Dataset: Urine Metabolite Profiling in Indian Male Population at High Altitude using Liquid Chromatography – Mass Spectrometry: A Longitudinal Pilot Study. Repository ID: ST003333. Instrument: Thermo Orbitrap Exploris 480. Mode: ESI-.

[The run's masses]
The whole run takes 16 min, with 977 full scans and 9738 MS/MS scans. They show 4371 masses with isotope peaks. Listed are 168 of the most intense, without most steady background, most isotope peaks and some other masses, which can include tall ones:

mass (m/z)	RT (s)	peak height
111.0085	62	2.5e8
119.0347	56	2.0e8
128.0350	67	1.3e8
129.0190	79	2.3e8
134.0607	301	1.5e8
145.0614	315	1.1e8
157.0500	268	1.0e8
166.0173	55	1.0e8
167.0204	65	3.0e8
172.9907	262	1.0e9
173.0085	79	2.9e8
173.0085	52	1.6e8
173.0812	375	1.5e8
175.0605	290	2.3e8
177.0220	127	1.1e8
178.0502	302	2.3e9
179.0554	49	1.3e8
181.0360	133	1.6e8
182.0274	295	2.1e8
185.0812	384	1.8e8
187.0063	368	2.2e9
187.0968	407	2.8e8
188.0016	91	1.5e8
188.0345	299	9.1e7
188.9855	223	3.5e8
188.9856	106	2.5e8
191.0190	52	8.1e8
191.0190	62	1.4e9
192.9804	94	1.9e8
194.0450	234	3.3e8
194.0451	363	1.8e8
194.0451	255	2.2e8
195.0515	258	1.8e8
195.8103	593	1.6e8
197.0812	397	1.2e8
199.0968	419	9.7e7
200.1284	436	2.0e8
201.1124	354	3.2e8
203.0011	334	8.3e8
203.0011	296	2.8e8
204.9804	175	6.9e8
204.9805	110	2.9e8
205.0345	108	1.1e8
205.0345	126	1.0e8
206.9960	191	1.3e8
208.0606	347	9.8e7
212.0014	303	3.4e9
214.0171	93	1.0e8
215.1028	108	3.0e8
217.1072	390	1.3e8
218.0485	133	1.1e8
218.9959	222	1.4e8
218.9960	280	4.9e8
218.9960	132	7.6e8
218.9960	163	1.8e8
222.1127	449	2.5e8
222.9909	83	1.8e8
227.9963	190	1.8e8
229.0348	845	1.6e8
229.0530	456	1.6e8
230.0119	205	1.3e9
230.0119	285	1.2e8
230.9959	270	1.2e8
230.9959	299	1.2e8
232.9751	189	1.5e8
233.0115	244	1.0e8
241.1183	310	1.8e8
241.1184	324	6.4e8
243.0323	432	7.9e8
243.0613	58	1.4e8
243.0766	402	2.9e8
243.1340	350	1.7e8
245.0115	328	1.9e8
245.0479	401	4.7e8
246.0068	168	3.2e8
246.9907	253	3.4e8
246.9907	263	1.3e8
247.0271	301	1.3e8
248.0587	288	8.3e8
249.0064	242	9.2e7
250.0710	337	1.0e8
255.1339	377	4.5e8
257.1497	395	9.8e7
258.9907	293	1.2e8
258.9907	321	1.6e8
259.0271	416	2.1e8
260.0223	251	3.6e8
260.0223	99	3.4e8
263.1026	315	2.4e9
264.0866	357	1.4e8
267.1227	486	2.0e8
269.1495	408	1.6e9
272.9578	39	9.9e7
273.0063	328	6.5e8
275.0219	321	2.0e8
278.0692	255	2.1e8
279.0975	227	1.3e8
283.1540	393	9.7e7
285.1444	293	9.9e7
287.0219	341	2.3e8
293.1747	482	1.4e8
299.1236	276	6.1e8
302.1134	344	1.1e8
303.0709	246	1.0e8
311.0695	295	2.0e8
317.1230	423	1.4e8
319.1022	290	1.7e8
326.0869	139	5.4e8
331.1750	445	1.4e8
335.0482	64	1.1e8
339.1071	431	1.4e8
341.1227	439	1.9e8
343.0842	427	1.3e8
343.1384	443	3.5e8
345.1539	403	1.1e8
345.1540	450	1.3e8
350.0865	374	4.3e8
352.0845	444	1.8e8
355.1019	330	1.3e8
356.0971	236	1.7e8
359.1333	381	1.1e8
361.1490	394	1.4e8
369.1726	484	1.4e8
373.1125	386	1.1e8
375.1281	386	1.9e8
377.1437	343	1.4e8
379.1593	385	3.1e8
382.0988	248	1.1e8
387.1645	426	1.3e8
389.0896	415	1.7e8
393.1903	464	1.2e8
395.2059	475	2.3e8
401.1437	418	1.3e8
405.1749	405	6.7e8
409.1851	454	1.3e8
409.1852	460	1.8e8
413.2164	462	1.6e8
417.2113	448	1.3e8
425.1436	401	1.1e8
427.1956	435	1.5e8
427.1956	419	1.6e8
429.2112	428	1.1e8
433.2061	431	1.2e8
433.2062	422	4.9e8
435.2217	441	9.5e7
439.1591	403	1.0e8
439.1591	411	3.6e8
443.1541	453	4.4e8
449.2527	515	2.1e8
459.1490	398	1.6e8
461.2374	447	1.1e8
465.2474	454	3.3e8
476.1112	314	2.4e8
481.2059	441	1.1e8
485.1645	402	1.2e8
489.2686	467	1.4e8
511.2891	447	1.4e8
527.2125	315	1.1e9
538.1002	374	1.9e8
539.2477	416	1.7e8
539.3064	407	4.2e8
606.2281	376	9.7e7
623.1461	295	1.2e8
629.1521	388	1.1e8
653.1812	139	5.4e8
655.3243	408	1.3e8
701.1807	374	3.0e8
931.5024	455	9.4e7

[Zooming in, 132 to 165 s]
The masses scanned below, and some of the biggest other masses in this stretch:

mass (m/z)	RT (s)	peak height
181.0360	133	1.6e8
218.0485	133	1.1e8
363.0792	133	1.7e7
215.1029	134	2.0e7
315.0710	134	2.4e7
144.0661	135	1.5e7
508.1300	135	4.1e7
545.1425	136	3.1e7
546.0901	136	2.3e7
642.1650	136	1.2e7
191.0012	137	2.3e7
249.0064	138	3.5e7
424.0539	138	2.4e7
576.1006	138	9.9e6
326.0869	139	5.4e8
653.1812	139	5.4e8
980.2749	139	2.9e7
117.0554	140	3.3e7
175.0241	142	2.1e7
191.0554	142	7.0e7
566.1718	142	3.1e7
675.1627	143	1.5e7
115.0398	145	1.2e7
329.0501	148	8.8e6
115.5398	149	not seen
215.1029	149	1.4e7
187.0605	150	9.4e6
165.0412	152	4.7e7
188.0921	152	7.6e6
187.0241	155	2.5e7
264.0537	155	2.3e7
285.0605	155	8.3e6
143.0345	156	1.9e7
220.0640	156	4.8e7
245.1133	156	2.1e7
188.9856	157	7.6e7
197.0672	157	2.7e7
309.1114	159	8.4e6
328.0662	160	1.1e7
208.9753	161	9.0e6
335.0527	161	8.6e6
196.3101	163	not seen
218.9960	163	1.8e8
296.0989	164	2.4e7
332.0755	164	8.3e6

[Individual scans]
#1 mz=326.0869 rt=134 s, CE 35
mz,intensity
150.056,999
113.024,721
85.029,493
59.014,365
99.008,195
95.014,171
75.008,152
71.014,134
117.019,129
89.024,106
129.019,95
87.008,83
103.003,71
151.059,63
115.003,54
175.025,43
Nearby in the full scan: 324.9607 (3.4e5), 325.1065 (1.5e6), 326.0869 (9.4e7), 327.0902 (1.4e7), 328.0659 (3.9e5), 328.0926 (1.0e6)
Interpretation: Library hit: Acetaminophen glucuronide; C14H17NO8; [M-H]-; C1(C(=O)O)OC(Oc2ccc(N=C(C)O)cc2)C(O)C(O)C1O. Stereochemistry is not determined. (Organooxygen compounds).
Annotated peaks: 175.025 = C6H7O6-; 150.056 = C8H8NO2-; 129.019 = C5H5O4-; 117.019 = C4H5O4-; 115.003 = C4H3O4-; 113.024 = C5H5O3-; 103.003 = C3H3O4-; 99.008 = C4H3O3-; 95.014 = C5H3O2-; 89.024 = C3H5O3-; 87.008 = C3H3O3-; 85.029 = C4H5O2-; 75.008 = C2H3O3-; 71.014 = C3H3O2-; 59.014 = C2H3O2-

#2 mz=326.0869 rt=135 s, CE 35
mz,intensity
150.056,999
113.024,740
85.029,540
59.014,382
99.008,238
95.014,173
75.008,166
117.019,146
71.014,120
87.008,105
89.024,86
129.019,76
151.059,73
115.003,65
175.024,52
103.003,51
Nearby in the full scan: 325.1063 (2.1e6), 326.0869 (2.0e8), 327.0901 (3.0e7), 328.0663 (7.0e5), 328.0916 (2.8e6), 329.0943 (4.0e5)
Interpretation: Level 2: Acetaminophen glucuronide | C14H17NO8 | [M-H]- | CC(O)=Nc1ccc(OC2OC(C(=O)O)C(O)C(O)C2O)cc1 Regioisomers cannot be ruled out by MS2. (Organic oxygen compounds / Organooxygen compounds).
Annotated peaks: 175.024 = C6H7O6-; 150.056 = C8H8NO2-; 129.019 = C5H5O4-; 117.019 = C4H5O4-; 115.003 = C4H3O4-; 113.024 = C5H5O3-; 103.003 = C3H3O4-; 99.008 = C4H3O3-; 95.014 = C5H3O2-; 89.024 = C3H5O3-; 87.008 = C3H3O3-; 85.029 = C4H5O2-; 75.008 = C2H3O3-; 71.014 = C3H3O2-; 59.014 = C2H3O2-

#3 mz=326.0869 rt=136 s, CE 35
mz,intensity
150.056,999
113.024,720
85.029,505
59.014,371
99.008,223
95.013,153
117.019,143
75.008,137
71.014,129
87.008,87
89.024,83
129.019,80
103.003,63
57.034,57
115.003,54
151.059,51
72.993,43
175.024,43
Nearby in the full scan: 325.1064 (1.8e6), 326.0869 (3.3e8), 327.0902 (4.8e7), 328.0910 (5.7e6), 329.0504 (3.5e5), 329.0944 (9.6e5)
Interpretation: Level 2: Acetaminophen glucuronide | C14H17NO8 | [M-H]- | CC(O)=Nc1ccc(OC2OC(C(=O)O)C(O)C(O)C2O)cc1 A positional isomer or stereoisomer could give the same spectrum. (Organooxygen compounds).
Annotated peaks: 175.024 = C6H7O6-; 150.056 = C8H8NO2-; 129.019 = C5H5O4-; 117.019 = C4H5O4-; 115.003 = C4H3O4-; 113.024 = C5H5O3-; 103.003 = C3H3O4-; 99.008 = C4H3O3-; 95.013 = C5H3O2-; 89.024 = C3H5O3-; 87.008 = C3H3O3-; 85.029 = C4H5O2-; 75.008 = C2H3O3-; 72.993 = C2HO3-; 71.014 = C3H3O2-; 59.014 = C2H3O2-; 57.034 = C3H5O-

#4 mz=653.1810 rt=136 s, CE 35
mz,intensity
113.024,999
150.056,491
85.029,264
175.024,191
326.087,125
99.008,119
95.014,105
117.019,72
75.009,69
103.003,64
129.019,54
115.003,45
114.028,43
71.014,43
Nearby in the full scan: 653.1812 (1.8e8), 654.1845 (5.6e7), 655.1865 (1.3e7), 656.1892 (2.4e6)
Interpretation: Comes out with scan 1, and the two masses fit one molecule, C14H17NO8, as [M-H]- there and [2M-H]- here. That would make the ion C28H33N2O16-.
Annotated peaks: 326.087 = C14H16NO8-; 175.024 = C6H7O6-; 150.056 = C8H8NO2-; 129.019 = C5H5O4-; 117.019 = C4H5O4-; 115.003 = C4H3O4-; 113.024 = C5H5O3-; 103.003 = C3H3O4-; 99.008 = C4H3O3-; 95.014 = C5H3O2-; 85.029 = C4H5O2-; 75.009 = C2H3O3-; 71.014 = C3H3O2-

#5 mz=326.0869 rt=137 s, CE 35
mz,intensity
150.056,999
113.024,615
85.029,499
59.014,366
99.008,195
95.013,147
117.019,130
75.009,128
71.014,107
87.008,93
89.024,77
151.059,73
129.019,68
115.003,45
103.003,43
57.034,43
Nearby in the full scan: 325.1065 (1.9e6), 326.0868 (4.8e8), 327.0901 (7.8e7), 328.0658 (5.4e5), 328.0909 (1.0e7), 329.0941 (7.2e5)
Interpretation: [M-H]-, C14H17NO8, CC(O)=Nc1ccc(OC2OC(C(=O)O)C(O)C(O)C2O)cc1, Acetaminophen glucuronide [level 2] Isomers are not excluded. Belongs to Organic oxygen compounds / Organooxygen compounds.
Annotated peaks: 150.056 = C8H8NO2-; 129.019 = C5H5O4-; 117.019 = C4H5O4-; 115.003 = C4H3O4-; 113.024 = C5H5O3-; 103.003 = C3H3O4-; 99.008 = C4H3O3-; 95.013 = C5H3O2-; 89.024 = C3H5O3-; 87.008 = C3H3O3-; 85.029 = C4H5O2-; 75.009 = C2H3O3-; 71.014 = C3H3O2-; 59.014 = C2H3O2-; 57.034 = C3H5O-

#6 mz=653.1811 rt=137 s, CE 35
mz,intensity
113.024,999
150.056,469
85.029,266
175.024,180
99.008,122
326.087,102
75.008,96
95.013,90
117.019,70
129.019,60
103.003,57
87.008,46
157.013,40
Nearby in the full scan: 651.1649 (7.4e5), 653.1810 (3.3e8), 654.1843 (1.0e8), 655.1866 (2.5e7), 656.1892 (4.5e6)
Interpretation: Appears at about the same time as scan 1, and the two masses fit one molecule, C14H17NO8, as [M-H]- there and [2M-H]- here. The ion is then C28H33N2O16-.
Annotated peaks: 326.087 = C14H16NO8-; 175.024 = C6H7O6-; 157.013 = C6H5O5-; 150.056 = C8H8NO2-; 129.019 = C5H5O4-; 117.019 = C4H5O4-; 113.024 = C5H5O3-; 103.003 = C3H3O4-; 99.008 = C4H3O3-; 95.013 = C5H3O2-; 87.008 = C3H3O3-; 85.029 = C4H5O2-; 75.008 = C2H3O3-

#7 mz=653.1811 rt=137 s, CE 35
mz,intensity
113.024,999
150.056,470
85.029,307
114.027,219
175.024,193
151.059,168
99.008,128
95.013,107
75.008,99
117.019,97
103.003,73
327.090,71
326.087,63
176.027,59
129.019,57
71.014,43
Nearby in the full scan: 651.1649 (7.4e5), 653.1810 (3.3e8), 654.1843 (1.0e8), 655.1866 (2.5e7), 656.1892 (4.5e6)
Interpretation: Elutes with scan 1, and together they fit one molecule, C14H17NO8, as [M-H]- there and [2M-H]- here. So this ion is probably C28H33N2O16-.
Annotated peaks: 326.087 = C14H16NO8-; 175.024 = C6H7O6-; 150.056 = C8H8NO2-; 129.019 = C5H5O4-; 117.019 = C4H5O4-; 113.024 = C5H5O3-; 103.003 = C3H3O4-; 99.008 = C4H3O3-; 95.013 = C5H3O2-; 85.029 = C4H5O2-; 75.008 = C2H3O3-; 71.014 = C3H3O2-

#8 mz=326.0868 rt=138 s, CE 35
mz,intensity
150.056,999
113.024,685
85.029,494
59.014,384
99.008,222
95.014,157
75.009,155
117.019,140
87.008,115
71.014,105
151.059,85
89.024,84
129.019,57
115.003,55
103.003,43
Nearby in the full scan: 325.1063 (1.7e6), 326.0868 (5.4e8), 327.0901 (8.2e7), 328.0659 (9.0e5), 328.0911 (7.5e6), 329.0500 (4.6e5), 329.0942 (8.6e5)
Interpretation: Putatively Acetaminophen glucuronide (C14H17NO8, [M-H]-): CC(O)=Nc1ccc(OC2OC(C(=O)O)C(O)C(O)C2O)cc1 Regioisomers cannot be ruled out by MS2. Belongs to Organic oxygen compounds / Organooxygen compounds.
Annotated peaks: 150.056 = C8H8NO2-; 129.019 = C5H5O4-; 117.019 = C4H5O4-; 115.003 = C4H3O4-; 113.024 = C5H5O3-; 103.003 = C3H3O4-; 99.008 = C4H3O3-; 95.014 = C5H3O2-; 89.024 = C3H5O3-; 87.008 = C3H3O3-; 85.029 = C4H5O2-; 75.009 = C2H3O3-; 71.014 = C3H3O2-; 59.014 = C2H3O2-

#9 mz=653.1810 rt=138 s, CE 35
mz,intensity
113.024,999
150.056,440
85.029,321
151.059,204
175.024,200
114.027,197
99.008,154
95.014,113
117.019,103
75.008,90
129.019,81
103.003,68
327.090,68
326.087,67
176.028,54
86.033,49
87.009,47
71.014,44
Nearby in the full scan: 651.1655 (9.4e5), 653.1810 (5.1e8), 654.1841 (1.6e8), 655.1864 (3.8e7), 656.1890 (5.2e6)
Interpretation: Comes out with scan 1, and together they fit one molecule, C14H17NO8, as [M-H]- there and [2M-H]- here. So this ion is probably C28H33N2O16-.
Annotated peaks: 326.087 = C14H16NO8-; 175.024 = C6H7O6-; 150.056 = C8H8NO2-; 129.019 = C5H5O4-; 117.019 = C4H5O4-; 113.024 = C5H5O3-; 103.003 = C3H3O4-; 99.008 = C4H3O3-; 95.014 = C5H3O2-; 87.009 = C3H3O3-; 85.029 = C4H5O2-; 75.008 = C2H3O3-; 71.014 = C3H3O2-

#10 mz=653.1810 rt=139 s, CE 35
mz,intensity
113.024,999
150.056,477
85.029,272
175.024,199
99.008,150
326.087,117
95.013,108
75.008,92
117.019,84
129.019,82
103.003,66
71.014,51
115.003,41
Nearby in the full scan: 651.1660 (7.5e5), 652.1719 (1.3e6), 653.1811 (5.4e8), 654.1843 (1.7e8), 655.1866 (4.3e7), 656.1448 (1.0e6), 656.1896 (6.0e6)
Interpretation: Elutes with scan 1, and the two masses fit one molecule, C14H17NO8, as [M-H]- there and [2M-H]- here. So this ion is probably C28H33N2O16-.
Annotated peaks: 326.087 = C14H16NO8-; 175.024 = C6H7O6-; 150.056 = C8H8NO2-; 129.019 = C5H5O4-; 117.019 = C4H5O4-; 115.003 = C4H3O4-; 113.024 = C5H5O3-; 103.003 = C3H3O4-; 99.008 = C4H3O3-; 95.013 = C5H3O2-; 85.029 = C4H5O2-; 75.008 = C2H3O3-; 71.014 = C3H3O2-

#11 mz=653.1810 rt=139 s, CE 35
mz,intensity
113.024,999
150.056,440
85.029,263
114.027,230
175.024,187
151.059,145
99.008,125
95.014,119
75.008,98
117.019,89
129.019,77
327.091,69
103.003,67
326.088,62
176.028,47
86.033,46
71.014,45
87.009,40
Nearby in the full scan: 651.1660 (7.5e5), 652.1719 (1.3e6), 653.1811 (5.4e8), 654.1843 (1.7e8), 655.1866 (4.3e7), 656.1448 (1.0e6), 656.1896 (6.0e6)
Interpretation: Appears at about the same time as scan 1, and the two masses fit one molecule, C14H17NO8, as [M-H]- there and [2M-H]- here. The ion is then C28H33N2O16-.
Annotated peaks: 326.088 = C14H16NO8-; 175.024 = C6H7O6-; 150.056 = C8H8NO2-; 129.019 = C5H5O4-; 117.019 = C4H5O4-; 113.024 = C5H5O3-; 103.003 = C3H3O4-; 99.008 = C4H3O3-; 95.014 = C5H3O2-; 87.009 = C3H3O3-; 85.029 = C4H5O2-; 75.008 = C2H3O3-; 71.014 = C3H3O2-

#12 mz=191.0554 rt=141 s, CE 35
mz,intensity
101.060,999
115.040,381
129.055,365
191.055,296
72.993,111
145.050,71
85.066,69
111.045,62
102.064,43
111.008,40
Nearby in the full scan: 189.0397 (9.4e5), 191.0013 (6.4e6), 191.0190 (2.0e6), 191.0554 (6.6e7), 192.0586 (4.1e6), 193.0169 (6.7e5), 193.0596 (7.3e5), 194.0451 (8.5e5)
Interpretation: Ion formula C7H11O6-; adduct and structure open. (p = 1.00).
Annotated peaks: 191.055 = C7H11O6- (precursor); 145.050 = C6H9O4- (loss of CH2O2); 129.055 = C6H9O3- (loss of CH2O3); 115.040 = C5H7O3- (loss of C2H4O3); 111.045 = C6H7O2- (loss of CH4O4); 111.008 = C5H3O3-; 101.060 = C5H9O2- (loss of C2H2O4); 85.066 = C5H9O-; 72.993 = C2HO3-

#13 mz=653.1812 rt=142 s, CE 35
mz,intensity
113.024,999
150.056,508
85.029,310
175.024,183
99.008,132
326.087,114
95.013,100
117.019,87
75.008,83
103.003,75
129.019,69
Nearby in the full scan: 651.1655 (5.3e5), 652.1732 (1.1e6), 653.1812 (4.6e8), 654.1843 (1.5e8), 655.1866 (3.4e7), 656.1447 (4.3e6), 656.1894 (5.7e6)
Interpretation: Comes out with scan 1, and together they fit one molecule, C14H17NO8, as [M-H]- there and [2M-H]- here. That would make the ion C28H33N2O16-.
Annotated peaks: 326.087 = C14H16NO8-; 175.024 = C6H7O6-; 150.056 = C8H8NO2-; 129.019 = C5H5O4-; 117.019 = C4H5O4-; 113.024 = C5H5O3-; 103.003 = C3H3O4-; 99.008 = C4H3O3-; 95.013 = C5H3O2-; 85.029 = C4H5O2-; 75.008 = C2H3O3-

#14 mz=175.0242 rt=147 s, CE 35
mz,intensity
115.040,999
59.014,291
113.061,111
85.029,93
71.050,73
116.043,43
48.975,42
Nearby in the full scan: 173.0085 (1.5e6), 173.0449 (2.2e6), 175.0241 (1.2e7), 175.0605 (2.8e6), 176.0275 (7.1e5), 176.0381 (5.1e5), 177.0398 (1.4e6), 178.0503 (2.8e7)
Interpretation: Ion formula C6H7O6-; adduct and structure open. (p = 0.99).
Annotated peaks: 85.029 = C4H5O2- (loss of C2H2O4); 59.014 = C2H3O2-

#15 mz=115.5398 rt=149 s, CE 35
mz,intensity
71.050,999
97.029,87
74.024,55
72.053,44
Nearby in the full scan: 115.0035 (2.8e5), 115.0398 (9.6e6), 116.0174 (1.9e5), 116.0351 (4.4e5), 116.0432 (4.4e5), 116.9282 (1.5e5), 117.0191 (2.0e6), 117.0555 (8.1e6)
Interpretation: No confident formula. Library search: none.

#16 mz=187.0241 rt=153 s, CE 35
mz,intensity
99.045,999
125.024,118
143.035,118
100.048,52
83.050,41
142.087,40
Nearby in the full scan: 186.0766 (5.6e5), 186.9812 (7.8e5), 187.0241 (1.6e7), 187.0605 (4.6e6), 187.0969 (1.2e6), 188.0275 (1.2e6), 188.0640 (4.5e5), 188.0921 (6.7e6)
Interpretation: Likely formula C7H8O6 ([M-H]-, ion C7H7O6-). (p = 1.00).
Annotated peaks: 143.035 = C6H7O4- (loss of CO2); 125.024 = C6H5O3- (loss of CH2O3); 99.045 = C5H7O2- (loss of C2O4)
Structure candidates for C7H8O6 [M-H]-, most likely first: Homoaconitic acid, O=C(O)C=C(CCC(=O)O)C(=O)O 35%; but-2-ene-1,2,3-tricarboxylic acid, CC(C(=O)O)=C(CC(=O)O)C(=O)O 13%; 2-methylprop-1-ene-1,1,3-tricarboxylic acid, CC(CC(=O)O)=C(C(=O)O)C(=O)O 4%; not listed 48%

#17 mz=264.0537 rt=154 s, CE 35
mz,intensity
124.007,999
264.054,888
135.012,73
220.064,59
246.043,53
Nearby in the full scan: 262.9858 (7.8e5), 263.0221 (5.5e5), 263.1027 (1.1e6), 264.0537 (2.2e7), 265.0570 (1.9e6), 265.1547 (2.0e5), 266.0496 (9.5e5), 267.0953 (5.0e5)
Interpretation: Likely formula C9H15NO6S ([M-H]-, ion C9H14NO6S-). (p = 0.98). Likely class: Fatty Acyls.
Annotated peaks: 264.054 = C9H14NO6S- (precursor); 246.043 = C9H12NO5S- (loss of H2O); 220.064 = C8H14NO4S- (loss of CO2); 135.012 = C4H7O3S-; 124.007 = C2H6NO3S-

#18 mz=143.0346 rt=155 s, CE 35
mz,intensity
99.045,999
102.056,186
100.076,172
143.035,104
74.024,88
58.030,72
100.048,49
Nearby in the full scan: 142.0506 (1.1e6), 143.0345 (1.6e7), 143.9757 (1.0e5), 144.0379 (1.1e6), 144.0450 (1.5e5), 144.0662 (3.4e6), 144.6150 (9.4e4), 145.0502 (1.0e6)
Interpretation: Likely formula C6H8O4 ([M-H]-, ion C6H7O4-). (p = 0.96).
Annotated peaks: 143.035 = C6H7O4- (precursor); 99.045 = C5H7O2- (loss of CO2)
Structure candidates for C6H8O4 [M-H]-, most likely first: 2-hexenedioic acid, O=C(O)C=CCCC(=O)O 4%; dimethylmaleic acid, CC(C(=O)O)=C(C)C(=O)O 4%; 2-methylideneglutaric acid, C=C(CCC(=O)O)C(=O)O 4%; not listed 88%

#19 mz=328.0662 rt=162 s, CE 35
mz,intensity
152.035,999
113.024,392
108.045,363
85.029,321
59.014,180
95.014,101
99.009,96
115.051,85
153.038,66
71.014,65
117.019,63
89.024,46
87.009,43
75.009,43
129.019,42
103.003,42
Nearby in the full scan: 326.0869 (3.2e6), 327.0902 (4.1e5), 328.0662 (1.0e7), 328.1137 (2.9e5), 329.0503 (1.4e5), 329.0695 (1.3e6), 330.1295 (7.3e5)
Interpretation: Likely formula C13H15NO9 ([M-H]-, ion C13H14NO9-). (p = 1.00). Likely class: Organooxygen compounds.
Annotated peaks: 152.035 = C7H6NO3-; 129.019 = C5H5O4-; 117.019 = C4H5O4-; 113.024 = C5H5O3-; 108.045 = C6H6NO-; 103.003 = C3H3O4-; 99.009 = C4H3O3-; 95.014 = C5H3O2-; 89.024 = C3H5O3-; 87.009 = C3H3O3-; 85.029 = C4H5O2-; 75.009 = C2H3O3-; 71.014 = C3H3O2-; 59.014 = C2H3O2-

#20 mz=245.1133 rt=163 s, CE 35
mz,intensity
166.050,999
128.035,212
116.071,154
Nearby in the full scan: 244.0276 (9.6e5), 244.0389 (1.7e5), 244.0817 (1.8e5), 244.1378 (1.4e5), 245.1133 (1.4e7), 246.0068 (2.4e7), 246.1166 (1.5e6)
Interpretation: Likely formula C10H18N2O5 ([M-H]-, ion C10H17N2O5-). (p = 0.97). Likely class: Carboxylic acids and derivatives.
Annotated peaks: 166.050 = C8H8NO3-; 128.035 = C5H6NO3-; 116.071 = C5H10NO2-
Structure candidates for C10H18N2O5 [M-H]-, most likely first: gamma-glutamylvaline, CC(C)C(NC(=O)CCC(N)C(=O)O)C(=O)O 24%; H-glu-val-oh, CC(C)C(NC(=O)C(N)CCC(=O)O)C(=O)O 5%; not listed 71%

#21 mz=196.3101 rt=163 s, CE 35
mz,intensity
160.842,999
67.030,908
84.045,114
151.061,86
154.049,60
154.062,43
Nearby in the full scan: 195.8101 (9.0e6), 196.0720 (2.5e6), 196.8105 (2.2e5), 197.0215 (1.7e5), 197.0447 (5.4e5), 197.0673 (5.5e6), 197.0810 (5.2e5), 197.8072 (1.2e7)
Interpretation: Likely inorganic or metal-containing ion. A better scan would help confirm this. (p = 0.78)

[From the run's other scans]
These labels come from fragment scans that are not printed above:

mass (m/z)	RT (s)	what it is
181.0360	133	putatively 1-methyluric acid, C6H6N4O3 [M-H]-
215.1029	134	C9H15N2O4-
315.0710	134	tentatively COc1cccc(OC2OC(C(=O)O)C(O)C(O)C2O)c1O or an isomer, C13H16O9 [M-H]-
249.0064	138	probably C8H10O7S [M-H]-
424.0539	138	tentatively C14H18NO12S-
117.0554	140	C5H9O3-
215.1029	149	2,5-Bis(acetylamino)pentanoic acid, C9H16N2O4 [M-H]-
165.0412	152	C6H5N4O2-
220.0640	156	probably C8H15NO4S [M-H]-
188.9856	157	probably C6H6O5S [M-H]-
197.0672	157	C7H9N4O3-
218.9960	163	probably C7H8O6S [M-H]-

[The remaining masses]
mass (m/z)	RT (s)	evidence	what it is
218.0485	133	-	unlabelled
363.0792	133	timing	probably [2M-H]- of the molecule that gives 181.0360 (putatively 1-methyluric acid)
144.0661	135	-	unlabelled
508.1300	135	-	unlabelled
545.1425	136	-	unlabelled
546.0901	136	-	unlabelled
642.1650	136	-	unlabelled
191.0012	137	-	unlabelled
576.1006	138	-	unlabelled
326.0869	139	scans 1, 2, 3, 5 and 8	putatively Acetaminophen glucuronide or an isomer, C14H17NO8 [M-H]-
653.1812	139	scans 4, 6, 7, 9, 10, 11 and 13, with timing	probably [2M-H]- of the molecule that gives 326.0869 (putatively Acetaminophen glucuronide or an isomer)
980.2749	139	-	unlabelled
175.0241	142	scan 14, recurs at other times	C6H7O6- (perhaps background, or a peak's tail)
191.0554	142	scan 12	C7H11O6-
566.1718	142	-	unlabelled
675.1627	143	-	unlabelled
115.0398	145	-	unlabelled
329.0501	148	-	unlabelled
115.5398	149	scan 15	unlabelled
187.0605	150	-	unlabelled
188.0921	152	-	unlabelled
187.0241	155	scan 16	probably C7H8O6 [M-H]-
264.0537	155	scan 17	probably C9H15NO6S [M-H]-
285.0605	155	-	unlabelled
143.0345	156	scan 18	probably C6H8O4 [M-H]-
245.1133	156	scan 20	probably C10H18N2O5 [M-H]-
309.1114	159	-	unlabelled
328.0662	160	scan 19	probably C13H15NO9 [M-H]-
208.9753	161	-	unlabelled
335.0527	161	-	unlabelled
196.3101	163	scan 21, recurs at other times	probably an inorganic or metal-containing ion (not in the survey scan, so doubtful) (perhaps background, or a peak's tail)
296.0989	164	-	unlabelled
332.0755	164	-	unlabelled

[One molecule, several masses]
- At 133 s, 2 masses probably come from one molecule, putatively 1-methyluric acid (C6H6N4O3): 181.0360 [M-H]- and 363.0792 [2M-H]-.
- At 139 s, 2 masses probably come from one molecule, putatively Acetaminophen glucuronide or an isomer (C14H17NO8): 326.0869 [M-H]- and 653.1812 [2M-H]-.